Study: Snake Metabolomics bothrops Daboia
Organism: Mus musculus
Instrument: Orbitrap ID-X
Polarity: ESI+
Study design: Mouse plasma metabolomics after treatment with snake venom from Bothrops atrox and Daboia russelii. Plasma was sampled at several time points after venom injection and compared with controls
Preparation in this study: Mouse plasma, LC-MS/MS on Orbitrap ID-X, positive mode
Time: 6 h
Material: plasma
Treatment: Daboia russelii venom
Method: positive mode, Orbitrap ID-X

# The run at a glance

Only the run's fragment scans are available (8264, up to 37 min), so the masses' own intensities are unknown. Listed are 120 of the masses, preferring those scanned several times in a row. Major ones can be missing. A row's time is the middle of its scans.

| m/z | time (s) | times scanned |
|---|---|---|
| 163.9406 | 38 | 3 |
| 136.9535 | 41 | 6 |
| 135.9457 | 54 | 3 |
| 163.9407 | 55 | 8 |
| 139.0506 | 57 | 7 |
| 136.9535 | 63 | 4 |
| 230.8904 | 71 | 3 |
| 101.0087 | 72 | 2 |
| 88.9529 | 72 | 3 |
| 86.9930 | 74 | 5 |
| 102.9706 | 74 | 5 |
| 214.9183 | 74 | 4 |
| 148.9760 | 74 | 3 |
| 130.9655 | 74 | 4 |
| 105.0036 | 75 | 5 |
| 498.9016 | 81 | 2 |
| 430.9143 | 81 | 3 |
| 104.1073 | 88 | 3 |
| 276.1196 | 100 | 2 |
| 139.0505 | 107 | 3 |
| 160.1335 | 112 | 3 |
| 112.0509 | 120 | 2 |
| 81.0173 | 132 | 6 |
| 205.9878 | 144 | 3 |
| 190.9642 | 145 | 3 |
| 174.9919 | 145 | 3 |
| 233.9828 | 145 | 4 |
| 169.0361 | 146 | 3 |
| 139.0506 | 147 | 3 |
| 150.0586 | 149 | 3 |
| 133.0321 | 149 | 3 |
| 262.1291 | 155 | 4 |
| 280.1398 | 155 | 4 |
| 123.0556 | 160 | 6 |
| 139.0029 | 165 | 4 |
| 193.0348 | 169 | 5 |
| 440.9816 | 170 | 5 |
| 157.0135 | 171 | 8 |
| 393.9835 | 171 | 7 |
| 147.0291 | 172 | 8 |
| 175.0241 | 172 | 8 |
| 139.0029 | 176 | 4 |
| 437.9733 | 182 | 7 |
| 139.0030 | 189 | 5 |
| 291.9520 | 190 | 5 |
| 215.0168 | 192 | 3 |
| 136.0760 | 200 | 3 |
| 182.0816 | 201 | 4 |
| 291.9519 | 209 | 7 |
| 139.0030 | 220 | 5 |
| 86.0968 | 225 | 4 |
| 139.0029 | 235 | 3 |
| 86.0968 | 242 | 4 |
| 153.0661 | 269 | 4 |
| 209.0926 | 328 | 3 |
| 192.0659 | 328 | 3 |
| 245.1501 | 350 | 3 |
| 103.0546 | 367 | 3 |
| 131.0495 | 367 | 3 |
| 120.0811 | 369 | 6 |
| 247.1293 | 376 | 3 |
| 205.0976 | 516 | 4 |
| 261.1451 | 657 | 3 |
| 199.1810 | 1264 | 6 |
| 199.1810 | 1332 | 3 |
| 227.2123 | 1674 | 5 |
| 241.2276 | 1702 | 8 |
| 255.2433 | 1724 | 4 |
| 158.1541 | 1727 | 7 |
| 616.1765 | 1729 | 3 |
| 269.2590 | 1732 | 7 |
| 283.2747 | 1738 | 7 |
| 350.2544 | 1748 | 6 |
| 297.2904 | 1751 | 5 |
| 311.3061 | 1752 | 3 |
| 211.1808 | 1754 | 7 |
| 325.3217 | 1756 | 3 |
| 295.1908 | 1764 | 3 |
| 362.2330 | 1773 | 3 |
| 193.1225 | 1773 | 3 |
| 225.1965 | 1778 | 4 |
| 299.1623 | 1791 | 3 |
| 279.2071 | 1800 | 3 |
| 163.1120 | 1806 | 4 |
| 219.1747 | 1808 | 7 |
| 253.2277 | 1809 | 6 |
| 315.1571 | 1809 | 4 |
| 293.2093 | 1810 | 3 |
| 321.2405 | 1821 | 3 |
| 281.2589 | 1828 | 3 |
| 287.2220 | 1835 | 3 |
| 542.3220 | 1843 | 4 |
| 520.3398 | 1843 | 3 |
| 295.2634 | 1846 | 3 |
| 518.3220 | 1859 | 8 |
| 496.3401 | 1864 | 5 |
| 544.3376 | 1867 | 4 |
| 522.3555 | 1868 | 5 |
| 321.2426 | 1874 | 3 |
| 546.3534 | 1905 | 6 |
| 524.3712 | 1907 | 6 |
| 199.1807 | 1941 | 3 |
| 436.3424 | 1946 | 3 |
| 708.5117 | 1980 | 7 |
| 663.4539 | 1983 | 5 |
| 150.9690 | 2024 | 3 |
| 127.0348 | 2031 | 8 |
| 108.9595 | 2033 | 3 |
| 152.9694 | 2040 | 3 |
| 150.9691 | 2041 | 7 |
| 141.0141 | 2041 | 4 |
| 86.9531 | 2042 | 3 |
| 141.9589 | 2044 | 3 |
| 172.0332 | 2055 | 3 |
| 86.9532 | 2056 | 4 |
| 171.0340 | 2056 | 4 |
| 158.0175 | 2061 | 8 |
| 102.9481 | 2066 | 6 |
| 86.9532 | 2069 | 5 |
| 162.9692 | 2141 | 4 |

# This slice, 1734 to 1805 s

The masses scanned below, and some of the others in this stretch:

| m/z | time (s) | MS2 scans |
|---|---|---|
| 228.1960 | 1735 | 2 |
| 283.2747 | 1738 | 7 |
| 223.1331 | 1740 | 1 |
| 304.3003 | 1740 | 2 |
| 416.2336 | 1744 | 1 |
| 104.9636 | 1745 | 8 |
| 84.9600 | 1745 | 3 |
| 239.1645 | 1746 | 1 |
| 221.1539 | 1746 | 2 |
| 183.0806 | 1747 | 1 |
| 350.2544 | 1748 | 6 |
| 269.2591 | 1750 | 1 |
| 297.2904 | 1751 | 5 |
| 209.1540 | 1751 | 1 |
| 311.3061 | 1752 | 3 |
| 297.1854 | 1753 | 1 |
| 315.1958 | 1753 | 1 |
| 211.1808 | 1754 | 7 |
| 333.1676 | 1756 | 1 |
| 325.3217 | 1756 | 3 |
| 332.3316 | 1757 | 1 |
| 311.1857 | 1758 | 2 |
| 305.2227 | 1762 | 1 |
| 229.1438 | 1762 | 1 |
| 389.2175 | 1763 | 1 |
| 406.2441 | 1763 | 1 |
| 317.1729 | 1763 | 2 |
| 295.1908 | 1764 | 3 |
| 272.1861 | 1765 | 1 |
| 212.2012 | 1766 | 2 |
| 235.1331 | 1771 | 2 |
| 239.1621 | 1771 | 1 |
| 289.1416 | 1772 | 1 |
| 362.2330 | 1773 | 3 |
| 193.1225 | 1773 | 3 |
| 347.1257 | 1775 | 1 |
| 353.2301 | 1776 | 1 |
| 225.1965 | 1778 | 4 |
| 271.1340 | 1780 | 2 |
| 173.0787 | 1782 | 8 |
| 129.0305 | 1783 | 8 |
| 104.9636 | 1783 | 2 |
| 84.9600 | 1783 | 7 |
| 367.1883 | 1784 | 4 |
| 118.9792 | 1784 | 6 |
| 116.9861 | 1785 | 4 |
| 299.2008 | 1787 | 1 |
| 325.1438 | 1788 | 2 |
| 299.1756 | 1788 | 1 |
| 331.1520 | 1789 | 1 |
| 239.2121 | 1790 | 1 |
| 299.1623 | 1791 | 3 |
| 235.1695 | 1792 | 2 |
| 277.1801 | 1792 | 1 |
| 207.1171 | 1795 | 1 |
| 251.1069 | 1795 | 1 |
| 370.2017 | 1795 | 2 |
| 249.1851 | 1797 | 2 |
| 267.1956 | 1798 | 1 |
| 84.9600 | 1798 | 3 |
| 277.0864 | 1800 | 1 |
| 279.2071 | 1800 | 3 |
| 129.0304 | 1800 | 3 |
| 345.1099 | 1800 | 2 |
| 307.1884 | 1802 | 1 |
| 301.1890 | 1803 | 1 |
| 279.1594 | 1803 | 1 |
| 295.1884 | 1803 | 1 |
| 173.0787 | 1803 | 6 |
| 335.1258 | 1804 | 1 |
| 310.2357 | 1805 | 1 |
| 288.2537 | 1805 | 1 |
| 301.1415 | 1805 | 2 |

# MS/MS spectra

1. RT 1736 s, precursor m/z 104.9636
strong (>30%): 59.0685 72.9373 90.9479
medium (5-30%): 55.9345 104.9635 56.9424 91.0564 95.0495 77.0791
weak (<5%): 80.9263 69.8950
Precursor loses CH4O to 72.9373. Formula: undetermined. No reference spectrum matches.

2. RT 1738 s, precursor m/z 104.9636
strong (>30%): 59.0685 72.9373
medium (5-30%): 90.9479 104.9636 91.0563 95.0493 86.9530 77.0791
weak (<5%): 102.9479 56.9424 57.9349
Precursor loses CH4O to 72.9373. Formula: undetermined. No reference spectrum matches.

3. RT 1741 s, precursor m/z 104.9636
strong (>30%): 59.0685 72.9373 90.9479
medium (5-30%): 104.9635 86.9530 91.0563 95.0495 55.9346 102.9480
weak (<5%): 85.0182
Precursor loses H2O to 86.9530, CH4O to 72.9373. Formula: undetermined. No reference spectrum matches.

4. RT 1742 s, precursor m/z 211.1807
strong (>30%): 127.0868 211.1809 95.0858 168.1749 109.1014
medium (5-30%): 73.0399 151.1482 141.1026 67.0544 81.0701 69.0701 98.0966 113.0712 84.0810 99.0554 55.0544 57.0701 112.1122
Ion C12H23N2O+, likely [M+H]+ of C12H22N2O; structure open. (p = 0.81).
Peak formulas, by exact mass:
- 211.1809 = C12H23N2O+ precursor
- 168.1749 = C11H22N+
- 151.1482 = C11H19+
- 141.1026 = C7H13N2O+
- 127.0868 = C6H11N2O+
- 113.0712 = C5H9N2O+
- 112.1122 = C7H14N+
- 109.1014 = C8H13+
- 99.0554 = C4H7N2O+
- 98.0966 = C6H12N+
- 95.0858 = C7H11+
- 84.0810 = C5H10N+
- 81.0701 = C6H9+
- 73.0399 = C2H5N2O+
- 69.0701 = C5H9+
- 67.0544 = C5H7+
- 57.0701 = C4H9+
- 55.0544 = C4H7+

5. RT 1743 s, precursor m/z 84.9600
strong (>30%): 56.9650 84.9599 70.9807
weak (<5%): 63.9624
Probably not a sample metabolite as such: calcium adduct ion, CaCHO2+. This scan alone may not settle the call. (p = 0.92)

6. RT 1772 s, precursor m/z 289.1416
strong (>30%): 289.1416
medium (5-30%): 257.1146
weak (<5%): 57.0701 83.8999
The ion is C15H22NaO4+. (p = 0.97).
Peak formulas, by exact mass:
- 289.1416 = C15H22NaO4+ precursor
- 257.1146 = C14H18NaO3+
- 57.0701 = C4H9+

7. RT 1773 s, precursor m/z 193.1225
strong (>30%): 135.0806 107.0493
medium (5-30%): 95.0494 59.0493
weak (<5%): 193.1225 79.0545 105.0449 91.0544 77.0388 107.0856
The ion is C12H17O2+. (p = 1.00).
Peak formulas, by exact mass:
- 193.1225 = C12H17O2+ precursor
- 135.0806 = C9H11O+
- 107.0493 = C7H7O+
- 95.0494 = C6H7O+
- 59.0493 = C3H7O+

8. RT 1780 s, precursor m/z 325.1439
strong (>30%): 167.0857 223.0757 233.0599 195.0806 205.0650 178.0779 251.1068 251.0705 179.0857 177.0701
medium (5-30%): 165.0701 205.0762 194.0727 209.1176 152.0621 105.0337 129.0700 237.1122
The ion is C20H21O4+. (p = 0.99).
Peak formulas, by exact mass:
- 251.1068 = C17H15O2+
- 251.0705 = C16H11O3+
- 237.1122 = C13H17O4+
- 223.0757 = C15H11O2+
- 209.1176 = C12H17O3+
- 205.0650 = C15H9O+
- 195.0806 = C14H11O+
- 194.0727 = C14H10O+•
- 179.0857 = C14H11+
- 178.0779 = C14H10+•
- 177.0701 = C14H9+
- 167.0857 = C13H11+
- 165.0701 = C13H9+
- 152.0621 = C12H8+•
- 129.0700 = C10H9+
- 105.0337 = C7H5O+

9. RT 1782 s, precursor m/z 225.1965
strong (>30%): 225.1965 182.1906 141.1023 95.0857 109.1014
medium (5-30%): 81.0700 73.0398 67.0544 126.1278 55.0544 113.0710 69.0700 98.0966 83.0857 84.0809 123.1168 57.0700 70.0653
Ion C13H25N2O+, likely [M+H]+ of C13H24N2O; structure open. (p = 0.94).
Peak formulas, by exact mass:
- 225.1965 = C13H25N2O+ precursor
- 182.1906 = C12H24N+
- 141.1023 = C7H13N2O+
- 126.1278 = C8H16N+
- 123.1168 = C9H15+
- 113.0710 = C5H9N2O+
- 109.1014 = C8H13+
- 98.0966 = C6H12N+
- 95.0857 = C7H11+
- 84.0809 = C5H10N+
- 83.0857 = C6H11+
- 81.0700 = C6H9+
- 73.0398 = C2H5N2O+
- 70.0653 = C4H8N+
- 69.0700 = C5H9+
- 67.0544 = C5H7+
- 57.0700 = C4H9+
- 55.0544 = C4H7+

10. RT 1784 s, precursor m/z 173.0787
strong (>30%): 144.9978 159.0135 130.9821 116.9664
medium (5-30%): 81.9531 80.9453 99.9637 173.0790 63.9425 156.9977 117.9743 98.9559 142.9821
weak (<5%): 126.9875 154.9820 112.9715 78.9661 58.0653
Tentative composition C6H14NaO4+. Some main peaks are unassigned, so the spectrum may be mixed.

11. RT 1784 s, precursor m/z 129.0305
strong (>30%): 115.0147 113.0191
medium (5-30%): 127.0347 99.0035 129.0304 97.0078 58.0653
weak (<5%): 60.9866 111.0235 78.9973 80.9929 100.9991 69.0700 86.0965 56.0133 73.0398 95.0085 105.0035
Probably not a sample metabolite as such: magnesium adduct ion, MgC6H5N2+. (p = 0.94)

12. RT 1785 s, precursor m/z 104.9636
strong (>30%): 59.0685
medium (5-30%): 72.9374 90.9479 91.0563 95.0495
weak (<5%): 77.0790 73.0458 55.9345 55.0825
Precursor loses CH4O to 72.9374. Formula: undetermined. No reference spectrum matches.

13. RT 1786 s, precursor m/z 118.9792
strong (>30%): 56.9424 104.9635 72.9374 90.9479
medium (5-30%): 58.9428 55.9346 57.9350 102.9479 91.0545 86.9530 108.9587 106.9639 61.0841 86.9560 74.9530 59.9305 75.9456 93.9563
Likely inorganic or metal-containing ion. (p = 0.80)

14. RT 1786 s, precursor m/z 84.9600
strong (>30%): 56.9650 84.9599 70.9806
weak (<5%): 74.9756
Probably not a sample metabolite as such: calcium adduct ion, CaCHO2+. (p = 0.93)

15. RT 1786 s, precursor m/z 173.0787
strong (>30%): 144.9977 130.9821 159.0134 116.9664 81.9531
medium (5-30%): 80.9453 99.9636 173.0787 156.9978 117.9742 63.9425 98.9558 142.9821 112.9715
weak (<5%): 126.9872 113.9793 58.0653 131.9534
Tentative composition C6H14NaO4+. Some main peaks are unassigned, so the spectrum may be mixed.

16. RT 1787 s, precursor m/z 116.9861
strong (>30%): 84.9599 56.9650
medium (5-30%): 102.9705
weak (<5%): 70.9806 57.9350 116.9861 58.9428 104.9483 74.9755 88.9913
Likely inorganic or metal-containing ion. (p = 0.80)

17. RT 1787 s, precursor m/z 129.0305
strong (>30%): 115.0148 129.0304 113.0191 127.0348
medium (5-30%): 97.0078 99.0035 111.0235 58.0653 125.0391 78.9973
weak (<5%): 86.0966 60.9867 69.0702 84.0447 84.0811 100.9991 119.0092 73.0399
Probably not a sample metabolite as such: magnesium adduct ion, MgC6H5N2+. (p = 0.94)

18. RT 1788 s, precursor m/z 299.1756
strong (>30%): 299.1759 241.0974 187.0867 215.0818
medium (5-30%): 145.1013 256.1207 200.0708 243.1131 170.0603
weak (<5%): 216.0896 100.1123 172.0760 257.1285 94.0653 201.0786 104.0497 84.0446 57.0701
C18H22N2O2, seen as [M+H]+. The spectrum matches 6PPD-quinone, CC(C)CC(C)NC1=CC(=O)C(Nc2ccccc2)=CC1=O (MSI level 2).
Peak formulas, by exact mass:
- 299.1759 = C18H23N2O2+ precursor
- 257.1285 = C15H17N2O2+
- 256.1207 = C15H16N2O2+•
- 243.1131 = C14H15N2O2+ from *C(C)NC1=CC(=O)C(Nc2ccccc2)=CC1=O
- 241.0974 = C14H13N2O2+ from *C(C)NC1=CC(=O)C(Nc2ccccc2)=CC1=O
- 215.0818 = C12H11N2O2+
- 200.0708 = C12H10NO2+
- 187.0867 = C11H11N2O+
- 172.0760 = C11H10NO+
- 170.0603 = C11H8NO+
- 104.0497 = C7H6N+
- 94.0653 = C6H8N+
- 84.0446 = C4H6NO+
- 57.0701 = C4H9+ from *CC(C)C

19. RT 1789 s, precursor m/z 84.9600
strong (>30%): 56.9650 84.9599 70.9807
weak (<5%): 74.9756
Probably not a sample metabolite as such: calcium adduct ion, CaCHO2+. (p = 0.93)

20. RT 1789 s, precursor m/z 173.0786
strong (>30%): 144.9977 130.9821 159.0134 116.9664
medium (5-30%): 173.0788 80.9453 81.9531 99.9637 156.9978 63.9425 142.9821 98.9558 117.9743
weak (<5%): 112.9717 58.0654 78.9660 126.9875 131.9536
Tentative composition C6H14NaO4+. Some main peaks are unassigned, so the spectrum may be mixed.

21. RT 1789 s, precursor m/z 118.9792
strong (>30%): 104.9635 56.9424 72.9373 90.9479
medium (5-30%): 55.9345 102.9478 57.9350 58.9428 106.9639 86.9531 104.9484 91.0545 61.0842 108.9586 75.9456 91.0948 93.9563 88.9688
Likely inorganic or metal-containing ion. (p = 0.80)

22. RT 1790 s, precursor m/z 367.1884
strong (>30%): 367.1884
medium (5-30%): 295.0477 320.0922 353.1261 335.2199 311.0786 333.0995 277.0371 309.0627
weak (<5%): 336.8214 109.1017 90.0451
Tentative composition C21H28NaO4+. This ion alone may not settle the call.

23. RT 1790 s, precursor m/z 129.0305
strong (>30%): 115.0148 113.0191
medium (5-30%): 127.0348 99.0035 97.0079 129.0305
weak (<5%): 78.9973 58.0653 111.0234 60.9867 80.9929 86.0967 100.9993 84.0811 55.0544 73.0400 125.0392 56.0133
Probably not a sample metabolite as such: magnesium adduct ion, MgC6H5N2+. (p = 0.94)

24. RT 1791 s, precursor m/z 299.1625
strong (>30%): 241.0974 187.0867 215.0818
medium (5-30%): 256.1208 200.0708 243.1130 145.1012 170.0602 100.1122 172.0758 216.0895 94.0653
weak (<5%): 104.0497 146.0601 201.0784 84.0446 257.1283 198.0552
Tentative composition C17H24NaO3+. This ion alone may not settle the call.

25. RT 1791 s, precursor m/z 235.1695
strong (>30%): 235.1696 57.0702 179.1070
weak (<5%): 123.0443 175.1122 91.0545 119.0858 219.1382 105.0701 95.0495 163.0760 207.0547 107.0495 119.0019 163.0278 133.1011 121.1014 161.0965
[M+H]+, C15H22O2, c1(C(C)(C)C)cc(C=O)cc(C(C)(C)C)c1O, 3,5-Ditert-butyl-4-hydroxybenzaldehyde [level 2] The spectrum does not separate it from Petasol (C=C(C)C1CC2(C)C(=CC1=O)CCC(O)C2C). Belongs to Organooxygen compounds.
Peak formulas, by exact mass:
- 235.1696 = C15H23O2+ precursor
- 219.1382 = C14H19O2+
- 179.1070 = C11H15O2+
- 163.0760 = C10H11O2+
- 123.0443 = C7H7O2+
- 95.0495 = C6H7O+
- 57.0702 = C4H9+

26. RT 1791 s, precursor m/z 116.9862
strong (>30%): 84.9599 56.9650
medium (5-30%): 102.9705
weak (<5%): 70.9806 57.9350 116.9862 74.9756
Likely inorganic or metal-containing ion. (p = 0.80)

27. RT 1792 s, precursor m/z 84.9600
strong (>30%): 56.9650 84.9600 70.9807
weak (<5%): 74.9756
Probably not a sample metabolite as such: calcium adduct ion, CaCHO2+. (p = 0.93)

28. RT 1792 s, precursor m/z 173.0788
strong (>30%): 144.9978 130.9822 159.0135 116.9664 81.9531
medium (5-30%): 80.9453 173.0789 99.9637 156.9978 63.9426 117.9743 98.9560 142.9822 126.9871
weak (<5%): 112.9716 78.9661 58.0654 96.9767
Tentative composition C6H14NaO4+. Some main peaks are unassigned, so the spectrum may be mixed.

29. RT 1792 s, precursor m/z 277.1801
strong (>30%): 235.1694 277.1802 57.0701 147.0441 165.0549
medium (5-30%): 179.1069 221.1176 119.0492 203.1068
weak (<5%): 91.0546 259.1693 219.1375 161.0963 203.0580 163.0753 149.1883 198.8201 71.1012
The ion is C17H25O3+. (p = 0.97).
Peak formulas, by exact mass:
- 277.1802 = C17H25O3+ precursor
- 259.1693 = C17H23O2+
- 235.1694 = C15H23O2+
- 221.1176 = C13H17O3+
- 203.1068 = C13H15O2+
- 179.1069 = C11H15O2+
- 165.0549 = C9H9O3+
- 147.0441 = C9H7O2+
- 119.0492 = C8H7O+
- 91.0546 = C7H7+
- 57.0701 = C4H9+

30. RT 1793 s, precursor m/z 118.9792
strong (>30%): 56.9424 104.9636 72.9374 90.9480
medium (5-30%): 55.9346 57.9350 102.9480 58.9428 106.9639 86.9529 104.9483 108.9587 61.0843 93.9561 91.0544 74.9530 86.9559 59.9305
Likely inorganic or metal-containing ion. (p = 0.80)

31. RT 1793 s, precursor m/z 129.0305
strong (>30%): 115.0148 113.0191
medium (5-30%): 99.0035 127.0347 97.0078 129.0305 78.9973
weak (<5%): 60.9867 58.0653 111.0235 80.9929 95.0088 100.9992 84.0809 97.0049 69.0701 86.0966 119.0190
Probably not a sample metabolite as such: magnesium adduct ion, MgC6H5N2+. (p = 0.94)

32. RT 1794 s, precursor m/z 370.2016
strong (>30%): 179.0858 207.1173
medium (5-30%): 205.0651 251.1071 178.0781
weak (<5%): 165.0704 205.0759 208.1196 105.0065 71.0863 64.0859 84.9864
The ion is C22H28NO4+. (p = 0.92).
Peak formulas, by exact mass:
- 251.1071 = C17H15O2+
- 207.1173 = C16H15+
- 179.0858 = C14H11+
- 165.0704 = C13H9+

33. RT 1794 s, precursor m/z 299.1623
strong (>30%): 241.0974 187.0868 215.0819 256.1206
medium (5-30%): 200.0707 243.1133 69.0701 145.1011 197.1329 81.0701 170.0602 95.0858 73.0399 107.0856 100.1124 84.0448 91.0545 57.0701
The ion is C17H24NaO3+. This ion alone may not settle the call. Some main peaks are unassigned, so the spectrum may be mixed.

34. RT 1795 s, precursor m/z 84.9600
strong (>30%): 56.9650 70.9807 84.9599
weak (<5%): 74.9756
Probably not a sample metabolite as such: calcium adduct ion, CaCHO2+. (p = 0.93)

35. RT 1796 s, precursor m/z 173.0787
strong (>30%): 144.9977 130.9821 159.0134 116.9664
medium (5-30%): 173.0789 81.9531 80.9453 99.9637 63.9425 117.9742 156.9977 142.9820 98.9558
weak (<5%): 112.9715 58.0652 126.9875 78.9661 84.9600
Tentative composition C6H14NaO4+. Some main peaks are unassigned, so the spectrum may be mixed.

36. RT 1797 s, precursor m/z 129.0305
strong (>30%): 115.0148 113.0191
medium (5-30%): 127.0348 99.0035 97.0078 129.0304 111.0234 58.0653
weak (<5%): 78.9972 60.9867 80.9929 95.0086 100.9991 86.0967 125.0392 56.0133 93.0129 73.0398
Probably not a sample metabolite as such: magnesium adduct ion, MgC6H5N2+. (p = 0.94)

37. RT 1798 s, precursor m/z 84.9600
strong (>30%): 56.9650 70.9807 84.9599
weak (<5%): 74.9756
Probably not a sample metabolite as such: calcium adduct ion, CaCHO2+. (p = 0.93)

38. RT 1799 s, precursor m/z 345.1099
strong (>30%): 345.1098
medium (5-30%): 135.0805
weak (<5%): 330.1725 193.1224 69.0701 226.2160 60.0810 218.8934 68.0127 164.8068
Formula: undetermined. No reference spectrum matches.

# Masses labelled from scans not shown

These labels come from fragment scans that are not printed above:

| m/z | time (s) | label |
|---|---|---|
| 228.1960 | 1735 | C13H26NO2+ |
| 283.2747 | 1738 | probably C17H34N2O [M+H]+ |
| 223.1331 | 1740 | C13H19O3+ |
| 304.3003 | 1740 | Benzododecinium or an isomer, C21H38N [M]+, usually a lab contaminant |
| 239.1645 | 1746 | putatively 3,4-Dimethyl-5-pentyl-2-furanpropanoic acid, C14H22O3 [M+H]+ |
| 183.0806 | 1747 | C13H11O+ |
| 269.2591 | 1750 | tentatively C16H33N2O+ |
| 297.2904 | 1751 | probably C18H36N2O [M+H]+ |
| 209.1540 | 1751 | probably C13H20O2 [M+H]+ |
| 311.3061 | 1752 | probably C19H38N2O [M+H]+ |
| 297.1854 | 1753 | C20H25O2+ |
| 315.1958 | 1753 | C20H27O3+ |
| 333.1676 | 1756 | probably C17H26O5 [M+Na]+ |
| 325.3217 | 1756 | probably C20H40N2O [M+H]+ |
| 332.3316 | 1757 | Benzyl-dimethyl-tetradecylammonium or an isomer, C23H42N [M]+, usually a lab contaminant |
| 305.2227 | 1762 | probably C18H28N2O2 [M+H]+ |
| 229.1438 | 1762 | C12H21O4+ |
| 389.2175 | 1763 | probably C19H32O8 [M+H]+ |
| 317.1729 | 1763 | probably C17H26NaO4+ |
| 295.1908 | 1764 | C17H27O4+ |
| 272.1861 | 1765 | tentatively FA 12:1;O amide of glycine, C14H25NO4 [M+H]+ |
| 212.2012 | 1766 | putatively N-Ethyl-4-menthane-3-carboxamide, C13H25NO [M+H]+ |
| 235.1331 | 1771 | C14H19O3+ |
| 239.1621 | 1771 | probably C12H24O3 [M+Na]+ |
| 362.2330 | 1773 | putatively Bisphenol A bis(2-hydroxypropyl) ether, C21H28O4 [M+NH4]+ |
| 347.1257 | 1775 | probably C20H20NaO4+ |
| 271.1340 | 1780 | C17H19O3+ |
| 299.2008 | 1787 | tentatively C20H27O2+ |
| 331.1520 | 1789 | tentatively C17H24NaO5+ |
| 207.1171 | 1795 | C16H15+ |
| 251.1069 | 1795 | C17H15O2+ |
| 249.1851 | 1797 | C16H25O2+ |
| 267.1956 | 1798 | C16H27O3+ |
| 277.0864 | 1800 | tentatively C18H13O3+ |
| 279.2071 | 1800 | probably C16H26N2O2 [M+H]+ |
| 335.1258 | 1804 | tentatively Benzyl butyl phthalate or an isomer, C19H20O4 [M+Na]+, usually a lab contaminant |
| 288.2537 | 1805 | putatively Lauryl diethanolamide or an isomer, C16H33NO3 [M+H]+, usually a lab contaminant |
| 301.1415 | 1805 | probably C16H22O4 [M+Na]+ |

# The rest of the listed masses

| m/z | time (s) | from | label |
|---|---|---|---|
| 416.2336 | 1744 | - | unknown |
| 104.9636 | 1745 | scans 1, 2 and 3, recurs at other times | unknown (perhaps background, or a peak's tail) |
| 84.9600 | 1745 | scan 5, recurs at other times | probably a calcium adduct ion (perhaps background, or a peak's tail) |
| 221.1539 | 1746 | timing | probably [M+H-H2O]+ of the molecule that gives 239.1645 (putatively 3,4-Dimethyl-5-pentyl-2-furanpropanoic acid) |
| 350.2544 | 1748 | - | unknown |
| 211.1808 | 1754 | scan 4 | probably C12H22N2O [M+H]+ |
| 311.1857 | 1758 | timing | probably [M+H]+ of the molecule that gives 333.1676 (C17H26O5) |
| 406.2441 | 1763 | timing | probably [M+NH4]+ of the molecule that gives 389.2175 (C19H32O8) |
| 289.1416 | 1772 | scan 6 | C15H22NaO4+ |
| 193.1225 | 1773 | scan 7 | C12H17O2+ |
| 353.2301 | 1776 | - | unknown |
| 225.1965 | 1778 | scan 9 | probably C13H24N2O [M+H]+ |
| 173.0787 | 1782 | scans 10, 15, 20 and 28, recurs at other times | tentatively C6H14NaO4+ (the spectrum may be mixed) (perhaps background, or a peak's tail) |
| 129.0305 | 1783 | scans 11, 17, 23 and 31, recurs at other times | probably a magnesium adduct ion (perhaps background, or a peak's tail) |
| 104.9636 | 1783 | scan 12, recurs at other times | unknown (perhaps background, or a peak's tail) |
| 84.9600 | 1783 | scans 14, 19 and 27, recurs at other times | probably a calcium adduct ion (perhaps background, or a peak's tail) |
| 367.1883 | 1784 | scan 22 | tentatively C21H28NaO4+ |
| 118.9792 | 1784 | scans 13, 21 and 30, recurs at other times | probably an inorganic or metal-containing ion (perhaps background, or a peak's tail) |
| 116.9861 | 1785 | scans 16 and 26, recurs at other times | probably an inorganic or metal-containing ion (perhaps background, or a peak's tail) |
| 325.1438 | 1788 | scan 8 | C20H21O4+ |
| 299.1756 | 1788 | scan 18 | putatively 6PPD-quinone, C18H22N2O2 [M+H]+, usually a lab contaminant |
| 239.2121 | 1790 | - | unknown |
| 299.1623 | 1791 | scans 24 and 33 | tentatively C17H24NaO3+ |
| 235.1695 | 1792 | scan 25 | putatively 3,5-Ditert-butyl-4-hydroxybenzaldehyde or an isomer, C15H22O2 [M+H]+, usually a lab contaminant |
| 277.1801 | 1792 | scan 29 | C17H25O3+ |
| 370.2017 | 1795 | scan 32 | C22H28NO4+ |
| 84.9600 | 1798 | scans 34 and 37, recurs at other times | probably a calcium adduct ion (perhaps background, or a peak's tail) |
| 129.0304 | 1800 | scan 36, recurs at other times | probably a magnesium adduct ion (perhaps background, or a peak's tail) |
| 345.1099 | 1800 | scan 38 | unknown |
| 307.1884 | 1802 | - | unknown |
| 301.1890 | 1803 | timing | probably [M+Na]+ of the molecule that gives 279.2071 (C16H26N2O2) |
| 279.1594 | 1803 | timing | probably [M+H]+ of the molecule that gives 301.1415 (C16H22O4) |
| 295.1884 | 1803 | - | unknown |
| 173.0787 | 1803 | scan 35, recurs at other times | tentatively C6H14NaO4+ (the spectrum may be mixed) (perhaps background, or a peak's tail) |
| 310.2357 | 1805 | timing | probably [M+Na]+ of the molecule that gives 288.2537 (putatively Lauryl diethanolamide or an isomer), usually a lab contaminant |

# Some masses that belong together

- At 1746 s, 2 masses probably come from one molecule, putatively 3,4-Dimethyl-5-pentyl-2-furanpropanoic acid (C14H22O3): 239.1645 [M+H]+ and 221.1539 [M+H-H2O]+.
- At 1756 s, 2 masses probably come from one molecule, C17H26O5: 333.1676 [M+Na]+ and 311.1857 [M+H]+.
- At 1763 s, 2 masses probably come from one molecule, C19H32O8: 389.2175 [M+H]+ and 406.2441 [M+NH4]+.
- At 1800 s, 2 masses probably come from one molecule, C16H26N2O2: 279.2071 [M+H]+ and 301.1890 [M+Na]+.
- At 1805 s, 2 masses probably come from one molecule, putatively Lauryl diethanolamide or an isomer (C16H33NO3), usually a lab contaminant: 288.2537 [M+H]+ and 310.2357 [M+Na]+.
- At 1805 s, 2 masses probably come from one molecule, C16H22O4: 301.1415 [M+Na]+ and 279.1594 [M+H]+.